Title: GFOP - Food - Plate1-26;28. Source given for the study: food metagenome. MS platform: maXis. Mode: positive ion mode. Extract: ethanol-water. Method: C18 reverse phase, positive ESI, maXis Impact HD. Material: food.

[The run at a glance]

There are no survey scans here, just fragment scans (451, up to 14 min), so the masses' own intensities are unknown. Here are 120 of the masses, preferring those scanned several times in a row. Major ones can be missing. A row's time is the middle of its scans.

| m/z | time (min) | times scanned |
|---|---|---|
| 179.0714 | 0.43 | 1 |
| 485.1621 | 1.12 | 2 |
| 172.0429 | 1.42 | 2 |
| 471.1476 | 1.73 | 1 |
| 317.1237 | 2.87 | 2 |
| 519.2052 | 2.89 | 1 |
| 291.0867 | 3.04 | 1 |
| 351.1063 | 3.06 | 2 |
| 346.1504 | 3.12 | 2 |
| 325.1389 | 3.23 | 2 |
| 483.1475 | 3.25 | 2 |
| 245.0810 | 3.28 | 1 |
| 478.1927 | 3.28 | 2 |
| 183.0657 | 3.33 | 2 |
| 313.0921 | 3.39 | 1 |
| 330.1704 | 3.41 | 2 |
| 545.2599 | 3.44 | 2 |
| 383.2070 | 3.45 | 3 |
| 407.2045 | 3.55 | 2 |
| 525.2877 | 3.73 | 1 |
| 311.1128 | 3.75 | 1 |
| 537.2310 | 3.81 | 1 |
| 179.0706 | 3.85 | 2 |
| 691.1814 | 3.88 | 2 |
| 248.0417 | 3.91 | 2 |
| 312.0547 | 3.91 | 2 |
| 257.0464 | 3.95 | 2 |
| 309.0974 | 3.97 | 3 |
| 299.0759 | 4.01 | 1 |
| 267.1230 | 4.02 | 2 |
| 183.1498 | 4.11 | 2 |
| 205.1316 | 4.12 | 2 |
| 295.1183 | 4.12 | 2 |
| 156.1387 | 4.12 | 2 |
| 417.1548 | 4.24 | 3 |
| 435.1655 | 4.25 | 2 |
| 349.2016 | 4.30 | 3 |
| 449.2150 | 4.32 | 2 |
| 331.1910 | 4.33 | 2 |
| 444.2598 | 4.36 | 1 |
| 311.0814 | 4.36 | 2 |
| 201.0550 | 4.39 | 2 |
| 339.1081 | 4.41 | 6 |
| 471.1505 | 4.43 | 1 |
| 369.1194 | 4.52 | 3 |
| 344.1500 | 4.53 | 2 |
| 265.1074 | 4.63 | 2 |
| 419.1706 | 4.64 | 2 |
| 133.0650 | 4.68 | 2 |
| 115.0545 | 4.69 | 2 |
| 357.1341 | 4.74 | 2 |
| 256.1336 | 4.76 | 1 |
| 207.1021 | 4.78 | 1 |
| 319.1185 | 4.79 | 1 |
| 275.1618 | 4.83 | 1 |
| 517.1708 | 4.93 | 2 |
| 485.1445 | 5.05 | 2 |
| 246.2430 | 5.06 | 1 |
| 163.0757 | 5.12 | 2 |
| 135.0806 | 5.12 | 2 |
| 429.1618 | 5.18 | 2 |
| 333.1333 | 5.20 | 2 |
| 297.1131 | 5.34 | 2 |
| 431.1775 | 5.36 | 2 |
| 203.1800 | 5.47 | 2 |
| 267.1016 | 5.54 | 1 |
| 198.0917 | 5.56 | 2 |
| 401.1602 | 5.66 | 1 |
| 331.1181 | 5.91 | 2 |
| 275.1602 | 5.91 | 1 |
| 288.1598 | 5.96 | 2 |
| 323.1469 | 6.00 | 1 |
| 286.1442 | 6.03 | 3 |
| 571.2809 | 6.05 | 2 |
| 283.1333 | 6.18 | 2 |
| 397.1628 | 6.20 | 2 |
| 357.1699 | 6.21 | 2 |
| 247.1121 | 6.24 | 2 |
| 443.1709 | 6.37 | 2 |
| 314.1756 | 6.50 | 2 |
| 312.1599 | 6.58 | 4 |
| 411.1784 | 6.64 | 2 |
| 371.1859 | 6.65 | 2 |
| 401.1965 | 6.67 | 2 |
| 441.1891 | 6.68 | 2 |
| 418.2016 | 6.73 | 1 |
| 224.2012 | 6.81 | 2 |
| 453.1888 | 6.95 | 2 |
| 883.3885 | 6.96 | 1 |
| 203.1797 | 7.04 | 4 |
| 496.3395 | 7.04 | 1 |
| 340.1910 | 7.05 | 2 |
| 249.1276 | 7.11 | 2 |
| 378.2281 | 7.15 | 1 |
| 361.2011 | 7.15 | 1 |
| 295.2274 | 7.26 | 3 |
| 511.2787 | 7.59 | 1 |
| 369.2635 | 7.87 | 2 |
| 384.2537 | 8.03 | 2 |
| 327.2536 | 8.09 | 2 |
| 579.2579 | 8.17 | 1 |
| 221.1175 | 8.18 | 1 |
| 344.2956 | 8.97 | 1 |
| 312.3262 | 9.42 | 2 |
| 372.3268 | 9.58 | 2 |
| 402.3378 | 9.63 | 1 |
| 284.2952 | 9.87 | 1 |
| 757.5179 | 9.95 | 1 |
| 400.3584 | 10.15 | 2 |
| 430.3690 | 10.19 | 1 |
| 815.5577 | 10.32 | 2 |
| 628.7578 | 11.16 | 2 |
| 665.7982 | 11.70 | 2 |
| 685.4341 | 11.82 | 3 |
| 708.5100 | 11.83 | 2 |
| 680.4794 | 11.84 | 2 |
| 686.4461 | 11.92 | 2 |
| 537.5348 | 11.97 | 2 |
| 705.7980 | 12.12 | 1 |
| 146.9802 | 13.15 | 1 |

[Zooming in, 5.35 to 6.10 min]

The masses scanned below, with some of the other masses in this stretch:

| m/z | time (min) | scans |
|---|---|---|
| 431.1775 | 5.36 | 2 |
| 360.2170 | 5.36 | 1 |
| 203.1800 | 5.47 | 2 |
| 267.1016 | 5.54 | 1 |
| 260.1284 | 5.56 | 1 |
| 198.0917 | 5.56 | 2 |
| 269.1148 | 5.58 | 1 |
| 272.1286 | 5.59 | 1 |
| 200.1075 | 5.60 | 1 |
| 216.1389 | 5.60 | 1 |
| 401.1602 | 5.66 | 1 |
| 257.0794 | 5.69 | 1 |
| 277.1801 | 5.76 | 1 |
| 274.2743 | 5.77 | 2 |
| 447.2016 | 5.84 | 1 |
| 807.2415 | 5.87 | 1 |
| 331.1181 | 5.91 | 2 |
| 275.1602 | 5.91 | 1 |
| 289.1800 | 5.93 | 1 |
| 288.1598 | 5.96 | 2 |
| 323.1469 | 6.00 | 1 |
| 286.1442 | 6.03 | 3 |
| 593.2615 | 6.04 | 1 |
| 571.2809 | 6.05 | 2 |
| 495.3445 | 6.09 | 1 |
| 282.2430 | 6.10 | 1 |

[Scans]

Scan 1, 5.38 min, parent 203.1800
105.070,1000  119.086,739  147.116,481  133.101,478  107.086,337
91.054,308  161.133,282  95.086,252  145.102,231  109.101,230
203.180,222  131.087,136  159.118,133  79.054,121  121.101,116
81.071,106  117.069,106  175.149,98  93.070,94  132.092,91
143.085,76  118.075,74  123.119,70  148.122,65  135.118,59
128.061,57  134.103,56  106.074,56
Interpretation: Composition C15H23+; not identified further.
Peak formulas, by exact mass: 203.180: precursor; 175.149: C13H19+ (loss of C2H4); 161.133: C12H17+ (loss of C3H6); 147.116: C11H15+ (loss of C4H8); 145.102: C11H13+ (loss of C4H10); 135.118: C10H15+ (loss of C5H8); 133.101: C10H13+ (loss of C5H10); 121.101: C9H13+ (loss of C6H10); 119.086: C9H11+ (loss of C6H12); 109.101: C8H13+ (loss of C7H10); 107.086: C8H11+ (loss of C7H12); 105.070: C8H9+ (loss of C7H14); 95.086: C7H11+; 93.070: C7H9+; 91.054: C7H7+; 81.071: C6H9+; 79.054: C6H7+

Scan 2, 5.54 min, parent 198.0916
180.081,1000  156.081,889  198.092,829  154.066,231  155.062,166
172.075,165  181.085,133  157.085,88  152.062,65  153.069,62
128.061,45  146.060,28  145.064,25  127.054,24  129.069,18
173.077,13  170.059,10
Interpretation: C13H12NO+; most likely C13H11NO as [M+H]+. No structure assigned. Class: Pyridines and derivatives.
Candidates for C13H11NO [M+H]+, with the chance of each: 1-(6-phenyl-2-pyridinyl)ethanone, CC(=O)c1cccc(-c2ccccc2)n1 (0.06); 1-(5-phenyl-2-pyridinyl)ethanone, CC(=O)c1ccc(-c2ccccc2)cn1 (0.04); other (0.90)
Peak formulas, by exact mass: 198.092: precursor; 180.081: C13H10N+ (loss of H2O); 172.075: C11H10NO+ (loss of C2H2); 156.081: C11H10N+ (loss of C2H2O); 154.066: C11H8N+ (loss of C2H4O)

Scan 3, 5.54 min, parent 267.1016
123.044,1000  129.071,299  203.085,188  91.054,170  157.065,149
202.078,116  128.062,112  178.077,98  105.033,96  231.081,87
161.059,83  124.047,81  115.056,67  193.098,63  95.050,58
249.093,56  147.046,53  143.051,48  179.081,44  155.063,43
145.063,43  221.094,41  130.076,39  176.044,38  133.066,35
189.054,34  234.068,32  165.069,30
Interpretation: Composition C17H15O3+; not identified further.
Peak formulas, by exact mass: 231.081: C17H11O+ (loss of 2 H2O); 202.078: C16H10+•; 157.065: C11H9O+; 129.071: C10H9+; 128.062: C10H8+•; 123.044: C7H7O2+; 105.033: C7H5O+; 95.050: C6H7O+; 91.054: C7H7+

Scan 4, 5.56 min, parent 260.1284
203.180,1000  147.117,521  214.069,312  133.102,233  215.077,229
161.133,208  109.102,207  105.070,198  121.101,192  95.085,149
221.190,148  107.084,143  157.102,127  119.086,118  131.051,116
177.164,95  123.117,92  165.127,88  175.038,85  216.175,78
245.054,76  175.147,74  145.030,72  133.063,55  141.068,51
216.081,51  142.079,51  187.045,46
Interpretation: Tentative composition C15H18NO3+.

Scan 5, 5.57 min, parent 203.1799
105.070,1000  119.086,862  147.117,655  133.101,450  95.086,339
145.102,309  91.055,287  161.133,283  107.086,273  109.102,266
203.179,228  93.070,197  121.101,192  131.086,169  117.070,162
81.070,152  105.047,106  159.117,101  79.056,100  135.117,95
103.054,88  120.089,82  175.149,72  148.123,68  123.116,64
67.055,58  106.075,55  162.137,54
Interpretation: Composition C15H23+; not identified further.
Peak formulas, by exact mass: 203.179: precursor; 175.149: C13H19+ (loss of C2H4); 161.133: C12H17+ (loss of C3H6); 159.117: C12H15+ (loss of C3H8); 147.117: C11H15+ (loss of C4H8); 145.102: C11H13+ (loss of C4H10); 135.117: C10H15+ (loss of C5H8); 133.101: C10H13+ (loss of C5H10); 131.086: C10H11+ (loss of C5H12); 123.116: C9H15+ (loss of C6H8); 121.101: C9H13+ (loss of C6H10); 119.086: C9H11+ (loss of C6H12); 117.070: C9H9+ (loss of C6H14); 109.102: C8H13+ (loss of C7H10); 107.086: C8H11+ (loss of C7H12); 105.070: C8H9+ (loss of C7H14); 103.054: C8H7+; 95.086: C7H11+; 93.070: C7H9+; 91.055: C7H7+; 81.070: C6H9+; 67.055: C5H7+

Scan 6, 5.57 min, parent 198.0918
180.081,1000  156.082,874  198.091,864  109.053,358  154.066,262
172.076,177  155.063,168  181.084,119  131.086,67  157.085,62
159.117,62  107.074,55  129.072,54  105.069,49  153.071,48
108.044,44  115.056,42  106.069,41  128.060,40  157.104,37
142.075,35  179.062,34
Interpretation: C13H12NO+; most likely C13H11NO as [M+H]+. No structure assigned.
Candidates for C13H11NO [M+H]+, with the chance of each: 1-(6-phenyl-2-pyridinyl)ethanone, CC(=O)c1cccc(-c2ccccc2)n1 (0.06); 1-(5-phenyl-2-pyridinyl)ethanone, CC(=O)c1ccc(-c2ccccc2)cn1 (0.04); other (0.90)
Peak formulas, by exact mass: 198.091: precursor; 180.081: C13H10N+ (loss of H2O); 172.076: C11H10NO+ (loss of C2H2); 156.082: C11H10N+ (loss of C2H2O); 131.086: C10H11+ (loss of C3HNO); 109.053: C6H7NO+•; 108.044: C6H6NO+ (loss of C7H6)

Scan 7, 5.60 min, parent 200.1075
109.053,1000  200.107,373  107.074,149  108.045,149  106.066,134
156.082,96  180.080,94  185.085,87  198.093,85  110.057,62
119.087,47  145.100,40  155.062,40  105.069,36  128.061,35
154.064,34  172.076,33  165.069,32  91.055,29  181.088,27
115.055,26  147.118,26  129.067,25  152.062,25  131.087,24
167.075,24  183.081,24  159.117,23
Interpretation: C13H14NO+; most likely C13H13NO as [M+H]+. No structure assigned. Class: Benzene and substituted derivatives.
Peak formulas, by exact mass: 200.107: precursor; 156.082: C11H10N+ (loss of C2H4O); 109.053: C6H7NO+•; 108.045: C6H6NO+ (loss of C7H8); 107.074: C7H9N+•; 106.066: C7H8N+ (loss of C6H6O)

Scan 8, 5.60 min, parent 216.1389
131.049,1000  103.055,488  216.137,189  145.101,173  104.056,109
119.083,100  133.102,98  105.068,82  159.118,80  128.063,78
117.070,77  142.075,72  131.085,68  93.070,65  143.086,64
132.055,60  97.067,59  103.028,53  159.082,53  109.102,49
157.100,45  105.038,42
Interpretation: Composition C14H18NO+; not identified further. Class: Cinnamic acids and derivatives.
Peak formulas, by exact mass: 216.137: precursor; 159.082: C11H11O+ (loss of C3H7N); 145.101: C11H13+ (loss of C3H5NO); 143.086: C11H11+ (loss of C3H7NO); 133.102: C10H13+ (loss of C4H5NO); 131.085: C10H11+ (loss of C4H7NO); 131.049: C9H7O+ (loss of C5H11N); 117.070: C9H9+ (loss of C5H9NO); 109.102: C8H13+; 103.055: C8H7+; 93.070: C7H9+

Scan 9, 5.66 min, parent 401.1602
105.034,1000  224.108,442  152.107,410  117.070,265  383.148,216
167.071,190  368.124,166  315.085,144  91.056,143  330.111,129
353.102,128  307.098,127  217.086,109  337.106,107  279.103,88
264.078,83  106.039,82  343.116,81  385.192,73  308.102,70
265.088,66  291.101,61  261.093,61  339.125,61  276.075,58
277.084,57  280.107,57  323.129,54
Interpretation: Tentative composition C22H25O7+.
Peak formulas, by exact mass: 353.102: C20H17O6+; 330.111: C18H18O6+•; 323.129: C20H19O4+ (loss of C2H6O3); 307.098: C19H15O4+; 291.101: C19H15O3+; 279.103: C18H15O3+; 217.086: C13H13O3+; 167.071: C9H11O3+; 117.070: C9H9+; 105.034: C7H5O+

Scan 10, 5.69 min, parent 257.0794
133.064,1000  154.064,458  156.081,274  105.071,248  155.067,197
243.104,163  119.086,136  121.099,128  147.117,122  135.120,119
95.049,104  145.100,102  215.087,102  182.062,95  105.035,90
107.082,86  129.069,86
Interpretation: Tentative composition C13H14NaO4+. This scan alone may not settle the call.

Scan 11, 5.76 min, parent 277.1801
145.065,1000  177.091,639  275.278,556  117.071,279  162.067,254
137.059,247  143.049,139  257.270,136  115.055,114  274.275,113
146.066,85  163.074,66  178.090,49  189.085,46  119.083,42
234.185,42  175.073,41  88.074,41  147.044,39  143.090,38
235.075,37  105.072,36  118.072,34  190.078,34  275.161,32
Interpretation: Tentatively 6-Gingerol, CCCCCC(O)CC(=O)CCc1ccc(O)c(OC)c1 (C17H26O4, [M+H-H2O]+). Class: Phenols.
Candidates for C17H26O4 [M+H-H2O]+, with the chance of each: 6-Gingerol, CCCCCC(O)CC(=O)CCc1ccc(O)c(OC)c1 (0.66); other (0.34)
Peak formulas, by exact mass: 177.091: C11H13O2+; 162.067: C10H10O2+•; 145.065: C10H9O+; 143.049: C10H7O+; 137.059: C8H9O2+; 117.071: C9H9+; 115.055: C9H7+

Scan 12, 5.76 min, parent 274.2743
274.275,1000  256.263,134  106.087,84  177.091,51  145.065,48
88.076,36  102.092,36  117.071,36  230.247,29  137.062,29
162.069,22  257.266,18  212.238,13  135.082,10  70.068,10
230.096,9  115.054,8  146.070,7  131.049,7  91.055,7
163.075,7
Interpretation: C16H36NO2+; most likely C16H35NO2 as [M+H]+. No structure assigned.
Candidates, with the chance of each: Lauryldiethanolamine, CCCCCCCCCCCCN(CCO)CCO as [M+H]+ (0.34); Palmitic acid, CCCCCCCCCCCCCCCC(=O)O as [M+NH4]+ (0.22); other (0.44)
Peak formulas, by exact mass: 274.275: precursor; 256.263: C16H34NO+ (loss of H2O); 230.247: C14H32NO+ (loss of C2H4O); 212.238: C14H30N+ (loss of C2H6O2); 106.087: C4H12NO2+; 102.092: C5H12NO+; 88.076: C4H10NO+

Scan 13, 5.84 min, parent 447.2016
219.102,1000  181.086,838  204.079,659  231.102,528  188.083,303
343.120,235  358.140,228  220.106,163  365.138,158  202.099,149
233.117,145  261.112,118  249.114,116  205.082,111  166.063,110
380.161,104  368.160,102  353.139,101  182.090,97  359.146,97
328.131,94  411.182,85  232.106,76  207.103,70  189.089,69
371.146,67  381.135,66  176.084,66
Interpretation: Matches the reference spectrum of epiyangambin. Formula C24H30O8, ion [M+H]+, structure COc1cc(C2OCC3C(c4cc(OC)c(OC)c(OC)c4)OCC23)cc(OC)c1OC. Compound class: Lignans, neolignans and related compounds > Furanoid lignans.
Peak formulas, by exact mass: 411.182: C24H27O6+ (loss of 2 H2O); 380.161: C23H24O5+•; 365.138: C22H21O5+; 353.139: C21H21O5+; 261.112: C15H17O4+; 233.117: C14H17O3+; 231.102: C14H15O3+; 219.102: C13H15O3+; 207.103: C12H15O3+; 204.079: C12H12O3+•; 202.099: C13H14O2+•; 188.083: C12H12O2+•; 181.086: C10H13O3+; 166.063: C9H10O3+•

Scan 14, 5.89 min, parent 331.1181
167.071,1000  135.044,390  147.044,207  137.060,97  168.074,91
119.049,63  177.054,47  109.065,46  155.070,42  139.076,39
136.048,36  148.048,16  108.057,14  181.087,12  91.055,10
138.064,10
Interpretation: Tentatively COc1cc(OC)c2c(c1)OC(c1ccc3c(c1)OCO3)C(O)C2 (C18H18O6, [M+H]+).
Candidates for C18H18O6 [M+H]+, with the chance of each: COc1cc(OC)c2c(c1)OC(c1ccc3c(c1)OCO3)C(O)C2 (0.68); COc1cc(O)c(CC2OC2c2ccc3c(c2)OCO3)c(OC)c1 (0.04); other (0.28)
Peak formulas, by exact mass: 177.054: C10H9O3+; 167.071: C9H11O3+; 155.070: C8H11O3+; 147.044: C9H7O2+; 137.060: C8H9O2+; 135.044: C8H7O2+; 119.049: C8H7O+; 109.065: C7H9O+

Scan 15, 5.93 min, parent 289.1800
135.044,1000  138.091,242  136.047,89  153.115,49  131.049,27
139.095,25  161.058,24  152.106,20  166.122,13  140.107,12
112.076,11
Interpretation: Composition C18H25O3+; not identified further. This scan alone may not settle the call.
Peak formulas, by exact mass: 135.044: C8H7O2+

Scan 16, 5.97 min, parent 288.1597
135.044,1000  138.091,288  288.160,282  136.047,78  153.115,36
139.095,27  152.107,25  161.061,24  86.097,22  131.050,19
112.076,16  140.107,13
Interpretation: [M+H]+ of Piperanine (C17H21NO3); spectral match. O=C(C=CCCc1ccc2c(c1)OCO2)N1CCCCC1. Compound class: Benzodioxoles.
Peak formulas, by exact mass: 288.160: precursor; 161.061: C10H9O2+; 152.107: C9H14NO+ (*CC=CC(=O)N1CCCCC1); 140.107: C8H14NO+ (*C=CC(=O)N1CCCCC1); 138.091: C8H12NO+ (*C=CC(=O)N1CCCCC1); 135.044: C8H7O2+ methylenedioxybenzyl or methoxybenzoyl; 131.050: C9H7O+

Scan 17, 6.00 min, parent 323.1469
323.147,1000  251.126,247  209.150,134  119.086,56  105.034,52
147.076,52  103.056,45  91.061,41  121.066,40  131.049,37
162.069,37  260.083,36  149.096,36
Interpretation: By mass alone: 149.096 C10H13O+, 147.076 C5H11N2O3+. No confident formula. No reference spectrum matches.

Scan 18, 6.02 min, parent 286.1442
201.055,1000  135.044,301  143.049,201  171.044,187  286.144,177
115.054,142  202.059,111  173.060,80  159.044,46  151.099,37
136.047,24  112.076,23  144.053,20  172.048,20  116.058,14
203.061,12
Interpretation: Piperine, C17H19NO3, [M+H]+, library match (level 2). SMILES O=C(C=CC=Cc1ccc2c(c1)OCO2)N1CCCCC1. (Alkaloids and derivatives).
Peak formulas, by exact mass: 286.144: precursor; 201.055: C12H9O3+ (*C(=O)C=CC=Cc1ccc2c(c1)OCO2); 173.060: C11H9O2+ (*C=CC=Cc1ccc2c(c1)OCO2); 171.044: C11H7O2+; 159.044: C10H7O2+; 143.049: C10H7O+; 135.044: C8H7O2+; 115.054: C9H7+

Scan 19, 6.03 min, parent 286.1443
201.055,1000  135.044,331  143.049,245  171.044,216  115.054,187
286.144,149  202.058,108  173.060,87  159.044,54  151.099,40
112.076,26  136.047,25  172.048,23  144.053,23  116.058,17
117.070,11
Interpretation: [M+H]+, C17H19NO3, O=C(C=CC=Cc1ccc2c(c1)OCO2)N1CCCCC1, Piperine [level 2]. (Alkaloids and derivatives).
Peak formulas, by exact mass: 286.144: precursor; 201.055: C12H9O3+ (*C(=O)C=CC=Cc1ccc2c(c1)OCO2); 173.060: C11H9O2+ (*C=CC=Cc1ccc2c(c1)OCO2); 171.044: C11H7O2+; 159.044: C10H7O2+; 143.049: C10H7O+; 135.044: C8H7O2+; 117.070: C9H9+; 115.054: C9H7+; 112.076: C6H10NO+ (*C(=O)N1CCCCC1)

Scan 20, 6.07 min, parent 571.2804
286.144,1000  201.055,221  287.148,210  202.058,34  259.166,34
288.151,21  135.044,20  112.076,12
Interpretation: Appears at about the same time as scan 18, and the two masses fit one molecule, C17H19NO3, as [M+H]+ there and [2M+H]+ here. So this ion is probably C34H39N2O6+.
Peak formulas, by exact mass: 286.144: C17H20NO3+; 201.055: C12H9O3+

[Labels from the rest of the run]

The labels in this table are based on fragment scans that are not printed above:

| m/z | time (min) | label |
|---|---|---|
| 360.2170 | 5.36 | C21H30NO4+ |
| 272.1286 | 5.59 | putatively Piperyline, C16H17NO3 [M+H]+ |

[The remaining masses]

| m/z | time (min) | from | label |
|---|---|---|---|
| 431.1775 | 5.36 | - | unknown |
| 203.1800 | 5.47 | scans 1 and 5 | C15H23+ |
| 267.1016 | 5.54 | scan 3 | C17H15O3+ |
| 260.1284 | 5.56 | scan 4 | tentatively C15H18NO3+ |
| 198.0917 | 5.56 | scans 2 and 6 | probably C13H11NO [M+H]+ |
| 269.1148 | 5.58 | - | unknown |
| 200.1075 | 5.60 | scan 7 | probably C13H13NO [M+H]+ |
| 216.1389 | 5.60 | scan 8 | C14H18NO+ |
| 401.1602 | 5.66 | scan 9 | tentatively C22H25O7+ |
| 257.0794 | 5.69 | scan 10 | tentatively C13H14NaO4+ |
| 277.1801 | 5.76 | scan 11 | tentatively 6-Gingerol, C17H26O4 [M+H-H2O]+ |
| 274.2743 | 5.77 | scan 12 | probably C16H35NO2 [M+H]+ |
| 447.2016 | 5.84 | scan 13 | putatively epiyangambin, C24H30O8 [M+H]+ |
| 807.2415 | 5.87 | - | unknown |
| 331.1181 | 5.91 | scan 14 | tentatively COc1cc(OC)c2c(c1)OC(c1ccc3c(c1)OCO3)C(O)C2, C18H18O6 [M+H]+ |
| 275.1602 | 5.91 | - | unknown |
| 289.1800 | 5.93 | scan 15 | probably C18H25O3+ |
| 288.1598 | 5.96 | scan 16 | putatively Piperanine, C17H21NO3 [M+H]+ |
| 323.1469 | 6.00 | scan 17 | unknown |
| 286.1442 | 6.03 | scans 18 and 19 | putatively Piperine, C17H19NO3 [M+H]+ |
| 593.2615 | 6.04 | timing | probably [2M+Na]+ of the molecule that gives 286.1442 (putatively Piperine) |
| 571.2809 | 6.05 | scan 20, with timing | probably [2M+H]+ of the molecule that gives 286.1442 (putatively Piperine) |
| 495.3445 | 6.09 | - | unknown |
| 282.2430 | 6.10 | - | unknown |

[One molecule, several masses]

- At 6.03 min, 3 masses probably come from one molecule, putatively Piperine (C17H19NO3): 286.1442 [M+H]+, 571.2809 [2M+H]+ and 593.2615 [2M+Na]+.